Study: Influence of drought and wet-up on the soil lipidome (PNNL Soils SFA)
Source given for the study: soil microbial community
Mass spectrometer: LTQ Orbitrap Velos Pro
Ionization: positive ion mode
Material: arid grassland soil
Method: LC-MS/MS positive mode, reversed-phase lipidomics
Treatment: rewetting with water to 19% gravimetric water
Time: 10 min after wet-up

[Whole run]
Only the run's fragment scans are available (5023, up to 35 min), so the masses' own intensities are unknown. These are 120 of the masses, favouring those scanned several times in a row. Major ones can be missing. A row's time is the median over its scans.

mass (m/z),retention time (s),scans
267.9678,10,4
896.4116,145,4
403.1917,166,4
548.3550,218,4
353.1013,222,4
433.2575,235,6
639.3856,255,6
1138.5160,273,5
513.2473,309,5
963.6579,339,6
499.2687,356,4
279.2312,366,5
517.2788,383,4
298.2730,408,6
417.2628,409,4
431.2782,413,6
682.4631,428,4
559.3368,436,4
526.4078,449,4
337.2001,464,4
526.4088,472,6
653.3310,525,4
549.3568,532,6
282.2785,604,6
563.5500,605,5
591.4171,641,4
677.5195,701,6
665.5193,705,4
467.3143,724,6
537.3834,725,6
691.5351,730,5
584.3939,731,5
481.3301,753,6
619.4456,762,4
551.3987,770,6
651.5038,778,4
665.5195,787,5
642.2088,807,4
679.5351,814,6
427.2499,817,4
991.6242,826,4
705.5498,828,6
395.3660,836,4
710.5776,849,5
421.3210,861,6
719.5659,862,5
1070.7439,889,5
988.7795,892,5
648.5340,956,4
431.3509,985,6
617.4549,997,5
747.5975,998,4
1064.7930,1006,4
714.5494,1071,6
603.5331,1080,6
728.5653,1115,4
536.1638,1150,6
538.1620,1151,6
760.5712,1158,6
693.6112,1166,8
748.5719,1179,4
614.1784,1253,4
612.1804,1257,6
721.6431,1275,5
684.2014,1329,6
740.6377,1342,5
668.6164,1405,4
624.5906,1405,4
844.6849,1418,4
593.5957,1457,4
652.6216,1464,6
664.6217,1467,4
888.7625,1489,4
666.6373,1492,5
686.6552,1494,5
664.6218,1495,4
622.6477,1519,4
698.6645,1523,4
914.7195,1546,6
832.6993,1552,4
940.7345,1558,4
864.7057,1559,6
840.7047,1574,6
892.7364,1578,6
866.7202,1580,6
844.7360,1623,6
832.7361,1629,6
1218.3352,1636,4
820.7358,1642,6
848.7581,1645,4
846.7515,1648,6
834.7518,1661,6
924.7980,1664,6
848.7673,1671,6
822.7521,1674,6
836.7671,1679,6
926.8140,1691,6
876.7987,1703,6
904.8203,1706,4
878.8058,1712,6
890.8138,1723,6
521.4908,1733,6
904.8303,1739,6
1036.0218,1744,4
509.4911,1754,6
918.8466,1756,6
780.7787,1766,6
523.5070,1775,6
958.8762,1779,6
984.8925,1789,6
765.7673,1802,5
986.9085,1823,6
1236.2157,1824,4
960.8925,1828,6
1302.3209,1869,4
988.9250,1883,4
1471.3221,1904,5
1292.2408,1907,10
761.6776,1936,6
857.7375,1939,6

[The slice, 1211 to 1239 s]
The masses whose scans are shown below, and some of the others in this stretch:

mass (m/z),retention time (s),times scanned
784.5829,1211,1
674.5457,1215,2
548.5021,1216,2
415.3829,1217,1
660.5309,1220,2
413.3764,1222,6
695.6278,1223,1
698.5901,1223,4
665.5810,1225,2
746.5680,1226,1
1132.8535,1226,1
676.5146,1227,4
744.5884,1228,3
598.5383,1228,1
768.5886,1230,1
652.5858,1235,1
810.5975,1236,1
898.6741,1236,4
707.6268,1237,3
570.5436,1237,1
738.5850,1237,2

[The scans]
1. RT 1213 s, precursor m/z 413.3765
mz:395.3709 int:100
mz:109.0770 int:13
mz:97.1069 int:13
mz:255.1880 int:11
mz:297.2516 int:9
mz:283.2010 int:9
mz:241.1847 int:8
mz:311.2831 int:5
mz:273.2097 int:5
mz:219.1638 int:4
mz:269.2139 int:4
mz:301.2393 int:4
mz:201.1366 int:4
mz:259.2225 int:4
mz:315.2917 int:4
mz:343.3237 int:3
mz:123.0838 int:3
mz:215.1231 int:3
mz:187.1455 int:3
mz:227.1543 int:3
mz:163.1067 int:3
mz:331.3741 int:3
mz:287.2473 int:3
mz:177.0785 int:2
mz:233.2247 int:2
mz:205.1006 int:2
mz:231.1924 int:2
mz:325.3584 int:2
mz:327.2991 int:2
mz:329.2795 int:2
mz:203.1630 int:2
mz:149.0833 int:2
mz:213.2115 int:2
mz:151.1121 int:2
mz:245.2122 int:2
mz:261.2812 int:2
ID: Best ion formula, uncertain: C29H49O+.

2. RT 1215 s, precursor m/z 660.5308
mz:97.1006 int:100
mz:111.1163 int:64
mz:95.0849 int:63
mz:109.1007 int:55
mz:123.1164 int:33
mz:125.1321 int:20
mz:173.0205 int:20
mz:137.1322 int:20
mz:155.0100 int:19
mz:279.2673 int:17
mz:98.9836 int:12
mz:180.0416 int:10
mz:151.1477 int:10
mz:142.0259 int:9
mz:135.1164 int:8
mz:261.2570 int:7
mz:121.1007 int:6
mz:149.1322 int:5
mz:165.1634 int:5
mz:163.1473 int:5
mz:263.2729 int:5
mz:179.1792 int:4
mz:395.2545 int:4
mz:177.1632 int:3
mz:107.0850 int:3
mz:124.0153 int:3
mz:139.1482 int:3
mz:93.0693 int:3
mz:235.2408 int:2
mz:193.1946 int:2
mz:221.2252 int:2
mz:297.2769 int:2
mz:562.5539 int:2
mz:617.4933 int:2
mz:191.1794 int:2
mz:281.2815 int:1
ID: Tentatively the lipid PE O-32:2 (C37H74NO6P, [M+H]+). (p = 0.59).
Peak assignments: m/z 95.0849 C7H11+; m/z 97.1006 C7H13+; m/z 98.9836 H4O4P+; m/z 109.1007 C8H13+; m/z 111.1163 C8H15+; m/z 121.1007 C9H13+; m/z 123.1164 C9H15+; m/z 125.1321 C9H17+; m/z 135.1164 C10H15+; m/z 137.1322 C10H17+; m/z 142.0259 C2H9NO4P+; m/z 149.1322 C11H17+; m/z 151.1477 C11H19+; m/z 155.0100 C3H8O5P+; m/z 163.1473 C12H19+; m/z 165.1634 C12H21+; m/z 173.0205 C3H10O6P+; m/z 179.1792 C13H23+; m/z 180.0416 C5H11NO4P+; m/z 261.2570 C19H33+; m/z 263.2729 C19H35+; m/z 279.2673 C19H35O+

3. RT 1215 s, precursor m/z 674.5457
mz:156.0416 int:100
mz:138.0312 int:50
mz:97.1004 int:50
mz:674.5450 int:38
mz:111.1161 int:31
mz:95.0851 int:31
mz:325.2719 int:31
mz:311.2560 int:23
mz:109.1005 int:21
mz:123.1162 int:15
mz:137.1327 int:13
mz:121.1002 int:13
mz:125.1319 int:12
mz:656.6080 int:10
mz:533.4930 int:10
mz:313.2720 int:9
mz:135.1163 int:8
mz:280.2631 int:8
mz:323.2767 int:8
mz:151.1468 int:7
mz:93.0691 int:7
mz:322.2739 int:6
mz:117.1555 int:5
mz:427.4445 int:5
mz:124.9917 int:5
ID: Likely formula C38H76NO6P ([M+H]+, ion C38H77NO6P+). (p = 0.82).
Peak assignments: m/z 93.0691 C7H9+; m/z 95.0851 C7H11+; m/z 97.1004 C7H13+; m/z 109.1005 C8H13+; m/z 111.1161 C8H15+; m/z 121.1002 C9H13+; m/z 123.1162 C9H15+; m/z 125.1319 C9H17+; m/z 135.1163 C10H15+; m/z 137.1327 C10H17+; m/z 138.0312 C3H9NO3P+; m/z 151.1468 C11H19+; m/z 156.0416 C3H11NO4P+; m/z 280.2631 C18H34NO+; m/z 311.2560 C19H35O3+; m/z 313.2720 C19H37O3+; m/z 322.2739 C20H36NO2+; m/z 325.2719 C20H37O3+; m/z 533.4930 C35H65O3+; m/z 674.5450 precursor

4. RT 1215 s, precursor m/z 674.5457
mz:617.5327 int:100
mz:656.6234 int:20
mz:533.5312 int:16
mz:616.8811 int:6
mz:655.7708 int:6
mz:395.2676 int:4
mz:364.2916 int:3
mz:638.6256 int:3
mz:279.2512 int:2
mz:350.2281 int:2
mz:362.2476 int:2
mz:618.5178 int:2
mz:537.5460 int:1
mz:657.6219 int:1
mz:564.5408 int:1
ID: Reads as inorganic or metal-containing ion. (p = 0.65)

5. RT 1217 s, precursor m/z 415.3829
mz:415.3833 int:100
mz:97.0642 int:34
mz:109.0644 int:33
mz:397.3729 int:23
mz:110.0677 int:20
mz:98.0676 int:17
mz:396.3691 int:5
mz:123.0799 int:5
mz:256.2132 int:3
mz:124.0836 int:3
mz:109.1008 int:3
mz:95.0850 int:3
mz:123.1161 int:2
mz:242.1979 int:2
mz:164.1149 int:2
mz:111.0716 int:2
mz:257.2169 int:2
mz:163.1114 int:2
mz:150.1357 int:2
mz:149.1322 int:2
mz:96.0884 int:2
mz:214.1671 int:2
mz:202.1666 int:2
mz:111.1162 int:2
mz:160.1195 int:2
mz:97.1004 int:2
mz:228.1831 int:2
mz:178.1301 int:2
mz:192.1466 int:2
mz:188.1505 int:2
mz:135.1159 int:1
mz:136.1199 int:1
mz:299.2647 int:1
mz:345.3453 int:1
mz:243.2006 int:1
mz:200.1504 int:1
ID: Precursor loses H2O to 397.3729. Low-mass fragments fit 163.1114 C11H15O+, 149.1322 C11H17+, 123.1161 C9H15+, 109.1008 C8H13+, 109.0644 C7H9O+, 95.0850 C7H11+. Formula: undetermined. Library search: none.

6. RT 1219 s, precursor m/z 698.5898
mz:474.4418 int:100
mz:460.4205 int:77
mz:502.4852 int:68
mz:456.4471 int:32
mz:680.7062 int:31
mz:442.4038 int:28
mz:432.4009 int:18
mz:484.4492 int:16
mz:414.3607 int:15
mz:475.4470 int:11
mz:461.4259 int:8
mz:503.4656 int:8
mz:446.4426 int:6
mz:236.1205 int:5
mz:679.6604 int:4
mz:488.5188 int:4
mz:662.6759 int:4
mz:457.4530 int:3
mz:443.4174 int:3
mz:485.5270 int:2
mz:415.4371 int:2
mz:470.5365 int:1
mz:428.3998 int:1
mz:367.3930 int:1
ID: Composition C41H80NO7+; not identified further. A better scan would help confirm this.

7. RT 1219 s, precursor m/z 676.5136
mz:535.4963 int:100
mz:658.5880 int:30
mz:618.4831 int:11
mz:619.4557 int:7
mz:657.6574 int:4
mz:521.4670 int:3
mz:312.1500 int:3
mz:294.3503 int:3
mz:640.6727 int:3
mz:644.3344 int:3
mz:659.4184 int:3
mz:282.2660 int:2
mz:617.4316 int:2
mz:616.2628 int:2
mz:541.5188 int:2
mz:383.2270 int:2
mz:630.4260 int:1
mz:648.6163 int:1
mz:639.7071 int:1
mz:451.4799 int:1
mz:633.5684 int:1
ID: Reads as inorganic or metal-containing ion. A better scan would help confirm this. (p = 0.78)

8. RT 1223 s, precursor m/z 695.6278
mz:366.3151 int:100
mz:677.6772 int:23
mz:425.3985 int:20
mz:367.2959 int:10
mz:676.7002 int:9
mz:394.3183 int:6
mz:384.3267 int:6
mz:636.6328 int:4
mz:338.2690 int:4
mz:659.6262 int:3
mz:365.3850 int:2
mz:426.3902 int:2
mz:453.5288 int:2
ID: Formula candidates: C42H83N2O5+, score 0.73. Under C42H83N2O5+: peaks explained: 425.3985 C27H53O3+, 367.2959 C21H39N2O3+, 366.3151 C26H40N+. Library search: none.

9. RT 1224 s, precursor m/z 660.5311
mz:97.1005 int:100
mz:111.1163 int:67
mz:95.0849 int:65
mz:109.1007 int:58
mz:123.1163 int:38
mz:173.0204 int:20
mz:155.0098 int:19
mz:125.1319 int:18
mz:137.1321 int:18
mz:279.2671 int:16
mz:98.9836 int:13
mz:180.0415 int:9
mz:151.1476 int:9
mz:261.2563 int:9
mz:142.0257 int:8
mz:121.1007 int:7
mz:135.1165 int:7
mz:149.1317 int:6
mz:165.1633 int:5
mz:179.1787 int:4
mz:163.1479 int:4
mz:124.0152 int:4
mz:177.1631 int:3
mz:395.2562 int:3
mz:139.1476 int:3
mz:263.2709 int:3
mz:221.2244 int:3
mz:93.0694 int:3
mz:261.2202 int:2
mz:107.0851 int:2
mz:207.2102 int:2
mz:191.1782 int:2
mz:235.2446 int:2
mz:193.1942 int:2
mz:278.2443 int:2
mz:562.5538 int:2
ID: Best ion formula, uncertain: C37H75NO6P+. (p = 0.87). Class: Glycerophospholipids.
Peak assignments: m/z 95.0849 C7H11+; m/z 97.1005 C7H13+; m/z 98.9836 H4O4P+; m/z 109.1007 C8H13+; m/z 111.1163 C8H15+; m/z 121.1007 C9H13+; m/z 123.1163 C9H15+; m/z 125.1319 C9H17+; m/z 135.1165 C10H15+; m/z 137.1321 C10H17+; m/z 142.0257 C2H9NO4P+; m/z 149.1317 C11H17+; m/z 151.1476 C11H19+; m/z 155.0098 C3H8O5P+; m/z 165.1633 C12H21+; m/z 173.0204 C3H10O6P+; m/z 179.1787 C13H23+; m/z 180.0415 C5H11NO4P+; m/z 261.2563 C19H33+; m/z 279.2671 C19H35O+

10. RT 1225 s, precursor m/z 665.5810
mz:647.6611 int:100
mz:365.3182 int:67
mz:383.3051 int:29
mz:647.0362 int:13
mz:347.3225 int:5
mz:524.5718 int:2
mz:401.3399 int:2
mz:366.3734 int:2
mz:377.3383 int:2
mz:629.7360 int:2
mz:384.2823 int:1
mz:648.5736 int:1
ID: Composition C40H77N2O5+; not identified further. A better scan would help confirm this. Some main peaks are unassigned, so the spectrum may be mixed.

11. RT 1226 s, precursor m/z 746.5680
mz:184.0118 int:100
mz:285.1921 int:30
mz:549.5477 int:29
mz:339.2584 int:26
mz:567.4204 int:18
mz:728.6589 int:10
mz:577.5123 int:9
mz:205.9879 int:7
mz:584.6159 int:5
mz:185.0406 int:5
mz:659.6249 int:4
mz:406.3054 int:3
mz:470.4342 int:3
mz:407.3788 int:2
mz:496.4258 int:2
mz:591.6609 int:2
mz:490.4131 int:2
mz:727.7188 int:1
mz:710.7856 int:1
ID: Best ion formula, uncertain: C41H81NO8P+. A better scan would help confirm this. (p = 0.70)

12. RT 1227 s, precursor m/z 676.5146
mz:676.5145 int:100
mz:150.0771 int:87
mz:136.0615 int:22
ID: Reads as inorganic or metal-containing ion. A better scan would help confirm this. (p = 0.78)

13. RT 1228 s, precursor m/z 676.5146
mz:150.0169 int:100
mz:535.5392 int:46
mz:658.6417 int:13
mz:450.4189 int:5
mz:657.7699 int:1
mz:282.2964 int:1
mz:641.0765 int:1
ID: Reads as inorganic or metal-containing ion. A better scan would help confirm this. (p = 0.78)

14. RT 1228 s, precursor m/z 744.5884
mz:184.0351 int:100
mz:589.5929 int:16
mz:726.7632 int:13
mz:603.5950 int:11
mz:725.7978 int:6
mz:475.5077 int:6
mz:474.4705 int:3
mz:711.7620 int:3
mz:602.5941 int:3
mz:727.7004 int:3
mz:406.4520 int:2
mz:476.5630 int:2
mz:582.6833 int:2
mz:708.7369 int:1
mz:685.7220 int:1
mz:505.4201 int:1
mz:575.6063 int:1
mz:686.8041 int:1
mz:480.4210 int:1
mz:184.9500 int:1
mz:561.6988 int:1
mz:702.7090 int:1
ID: Best ion formula, uncertain: C42H83NO7P+. A better scan would help confirm this.

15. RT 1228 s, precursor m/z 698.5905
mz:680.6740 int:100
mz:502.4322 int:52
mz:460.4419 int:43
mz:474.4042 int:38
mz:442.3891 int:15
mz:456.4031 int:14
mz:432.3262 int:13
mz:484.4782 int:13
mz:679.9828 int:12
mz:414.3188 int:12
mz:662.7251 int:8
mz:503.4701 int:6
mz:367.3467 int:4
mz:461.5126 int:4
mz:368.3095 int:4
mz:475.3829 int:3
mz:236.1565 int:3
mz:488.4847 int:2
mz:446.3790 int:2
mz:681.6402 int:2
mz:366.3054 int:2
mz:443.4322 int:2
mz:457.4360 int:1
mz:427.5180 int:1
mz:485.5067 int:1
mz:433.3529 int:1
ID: Composition C41H80NO7+; not identified further. A better scan would help confirm this. Some main peaks are unassigned, so the spectrum may be mixed.

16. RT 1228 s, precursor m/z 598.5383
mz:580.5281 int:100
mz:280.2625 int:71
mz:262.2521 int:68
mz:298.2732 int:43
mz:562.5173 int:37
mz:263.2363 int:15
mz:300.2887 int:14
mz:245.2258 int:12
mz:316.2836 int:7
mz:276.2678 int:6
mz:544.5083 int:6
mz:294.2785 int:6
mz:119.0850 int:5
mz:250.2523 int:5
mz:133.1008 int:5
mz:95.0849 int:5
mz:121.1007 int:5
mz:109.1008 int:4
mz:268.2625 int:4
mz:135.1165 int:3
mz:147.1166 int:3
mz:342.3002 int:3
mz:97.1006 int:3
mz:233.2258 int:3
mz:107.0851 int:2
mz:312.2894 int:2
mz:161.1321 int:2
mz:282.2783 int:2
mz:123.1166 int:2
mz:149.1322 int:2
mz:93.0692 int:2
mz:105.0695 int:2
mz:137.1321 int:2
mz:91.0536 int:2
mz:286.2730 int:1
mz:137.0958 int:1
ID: Tentatively the lipid Cer 36:1;O4 (C36H71NO5, [M+H]+). (p = 0.59).
Peak assignments: m/z 95.0849 C7H11+; m/z 119.0850 C9H11+; m/z 121.1007 C9H13+; m/z 133.1008 C10H13+; m/z 245.2258 C18H29+; m/z 250.2523 C17H32N+; m/z 262.2521 C18H32N+; m/z 263.2363 C18H31O+; m/z 276.2678 C19H34N+; m/z 280.2625 C18H34NO+; m/z 294.2785 C19H36NO+; m/z 298.2732 C18H36NO2+; m/z 300.2887 C18H38NO2+; m/z 316.2836 C18H38NO3+; m/z 544.5083 C36H66NO2+ (3 H2O lost); m/z 562.5173 C36H68NO3+ (2 H2O lost); m/z 580.5281 C36H70NO4+ (H2O lost)

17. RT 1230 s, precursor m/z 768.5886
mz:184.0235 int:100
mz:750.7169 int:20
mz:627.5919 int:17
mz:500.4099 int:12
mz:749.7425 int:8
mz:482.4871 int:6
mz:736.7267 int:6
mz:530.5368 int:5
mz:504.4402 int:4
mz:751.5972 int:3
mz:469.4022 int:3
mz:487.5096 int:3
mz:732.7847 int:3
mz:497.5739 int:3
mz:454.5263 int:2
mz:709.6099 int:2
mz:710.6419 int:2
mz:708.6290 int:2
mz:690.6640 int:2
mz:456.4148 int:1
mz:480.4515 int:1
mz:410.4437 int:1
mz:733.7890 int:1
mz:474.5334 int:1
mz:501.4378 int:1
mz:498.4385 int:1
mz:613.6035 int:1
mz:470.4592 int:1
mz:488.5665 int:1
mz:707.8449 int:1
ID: Best ion formula, uncertain: C44H83NO7P+.

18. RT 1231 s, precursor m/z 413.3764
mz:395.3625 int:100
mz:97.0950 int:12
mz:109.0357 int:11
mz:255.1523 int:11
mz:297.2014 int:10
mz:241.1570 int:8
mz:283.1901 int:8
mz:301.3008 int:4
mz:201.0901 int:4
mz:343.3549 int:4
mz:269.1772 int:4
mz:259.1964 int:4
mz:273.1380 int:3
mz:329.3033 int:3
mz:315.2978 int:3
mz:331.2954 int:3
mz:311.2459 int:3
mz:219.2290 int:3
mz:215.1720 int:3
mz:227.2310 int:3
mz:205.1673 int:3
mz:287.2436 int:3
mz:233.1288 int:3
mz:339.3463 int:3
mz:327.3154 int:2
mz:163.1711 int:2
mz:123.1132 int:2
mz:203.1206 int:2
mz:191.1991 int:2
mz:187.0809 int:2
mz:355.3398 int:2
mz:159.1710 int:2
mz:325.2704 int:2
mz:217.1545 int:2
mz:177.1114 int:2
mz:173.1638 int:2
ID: Best ion formula, uncertain: C29H49O+.

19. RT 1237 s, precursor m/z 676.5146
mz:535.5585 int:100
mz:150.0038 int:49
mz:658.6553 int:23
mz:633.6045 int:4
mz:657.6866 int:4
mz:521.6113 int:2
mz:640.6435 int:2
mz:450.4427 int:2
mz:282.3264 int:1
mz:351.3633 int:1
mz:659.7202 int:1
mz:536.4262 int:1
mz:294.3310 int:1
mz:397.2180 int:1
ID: Reads as inorganic or metal-containing ion. A better scan would help confirm this. (p = 0.78)

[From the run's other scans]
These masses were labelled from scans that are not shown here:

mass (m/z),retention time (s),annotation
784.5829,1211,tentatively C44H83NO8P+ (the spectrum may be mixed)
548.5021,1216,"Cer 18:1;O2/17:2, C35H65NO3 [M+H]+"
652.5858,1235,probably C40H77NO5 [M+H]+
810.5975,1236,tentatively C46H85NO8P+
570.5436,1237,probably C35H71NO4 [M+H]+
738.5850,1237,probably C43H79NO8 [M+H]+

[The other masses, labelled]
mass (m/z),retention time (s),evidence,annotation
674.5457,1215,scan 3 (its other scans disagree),probably C38H76NO6P [M+H]+
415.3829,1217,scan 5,unlabelled
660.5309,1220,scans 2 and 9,"tentatively PE O-32:2, C37H74NO6P [M+H]+"
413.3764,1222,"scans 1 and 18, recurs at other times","tentatively C29H49O+ (perhaps background, or a peak's tail)"
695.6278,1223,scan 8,unlabelled
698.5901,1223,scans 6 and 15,probably C41H80NO7+
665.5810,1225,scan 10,probably C40H77N2O5+ (the spectrum may be mixed)
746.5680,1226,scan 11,tentatively C41H81NO8P+
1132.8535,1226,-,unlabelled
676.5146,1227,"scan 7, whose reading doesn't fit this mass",unlabelled
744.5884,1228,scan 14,tentatively C42H83NO7P+
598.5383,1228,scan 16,"tentatively Cer 36:1;O4, C36H71NO5 [M+H]+"
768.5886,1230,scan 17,tentatively C44H83NO7P+
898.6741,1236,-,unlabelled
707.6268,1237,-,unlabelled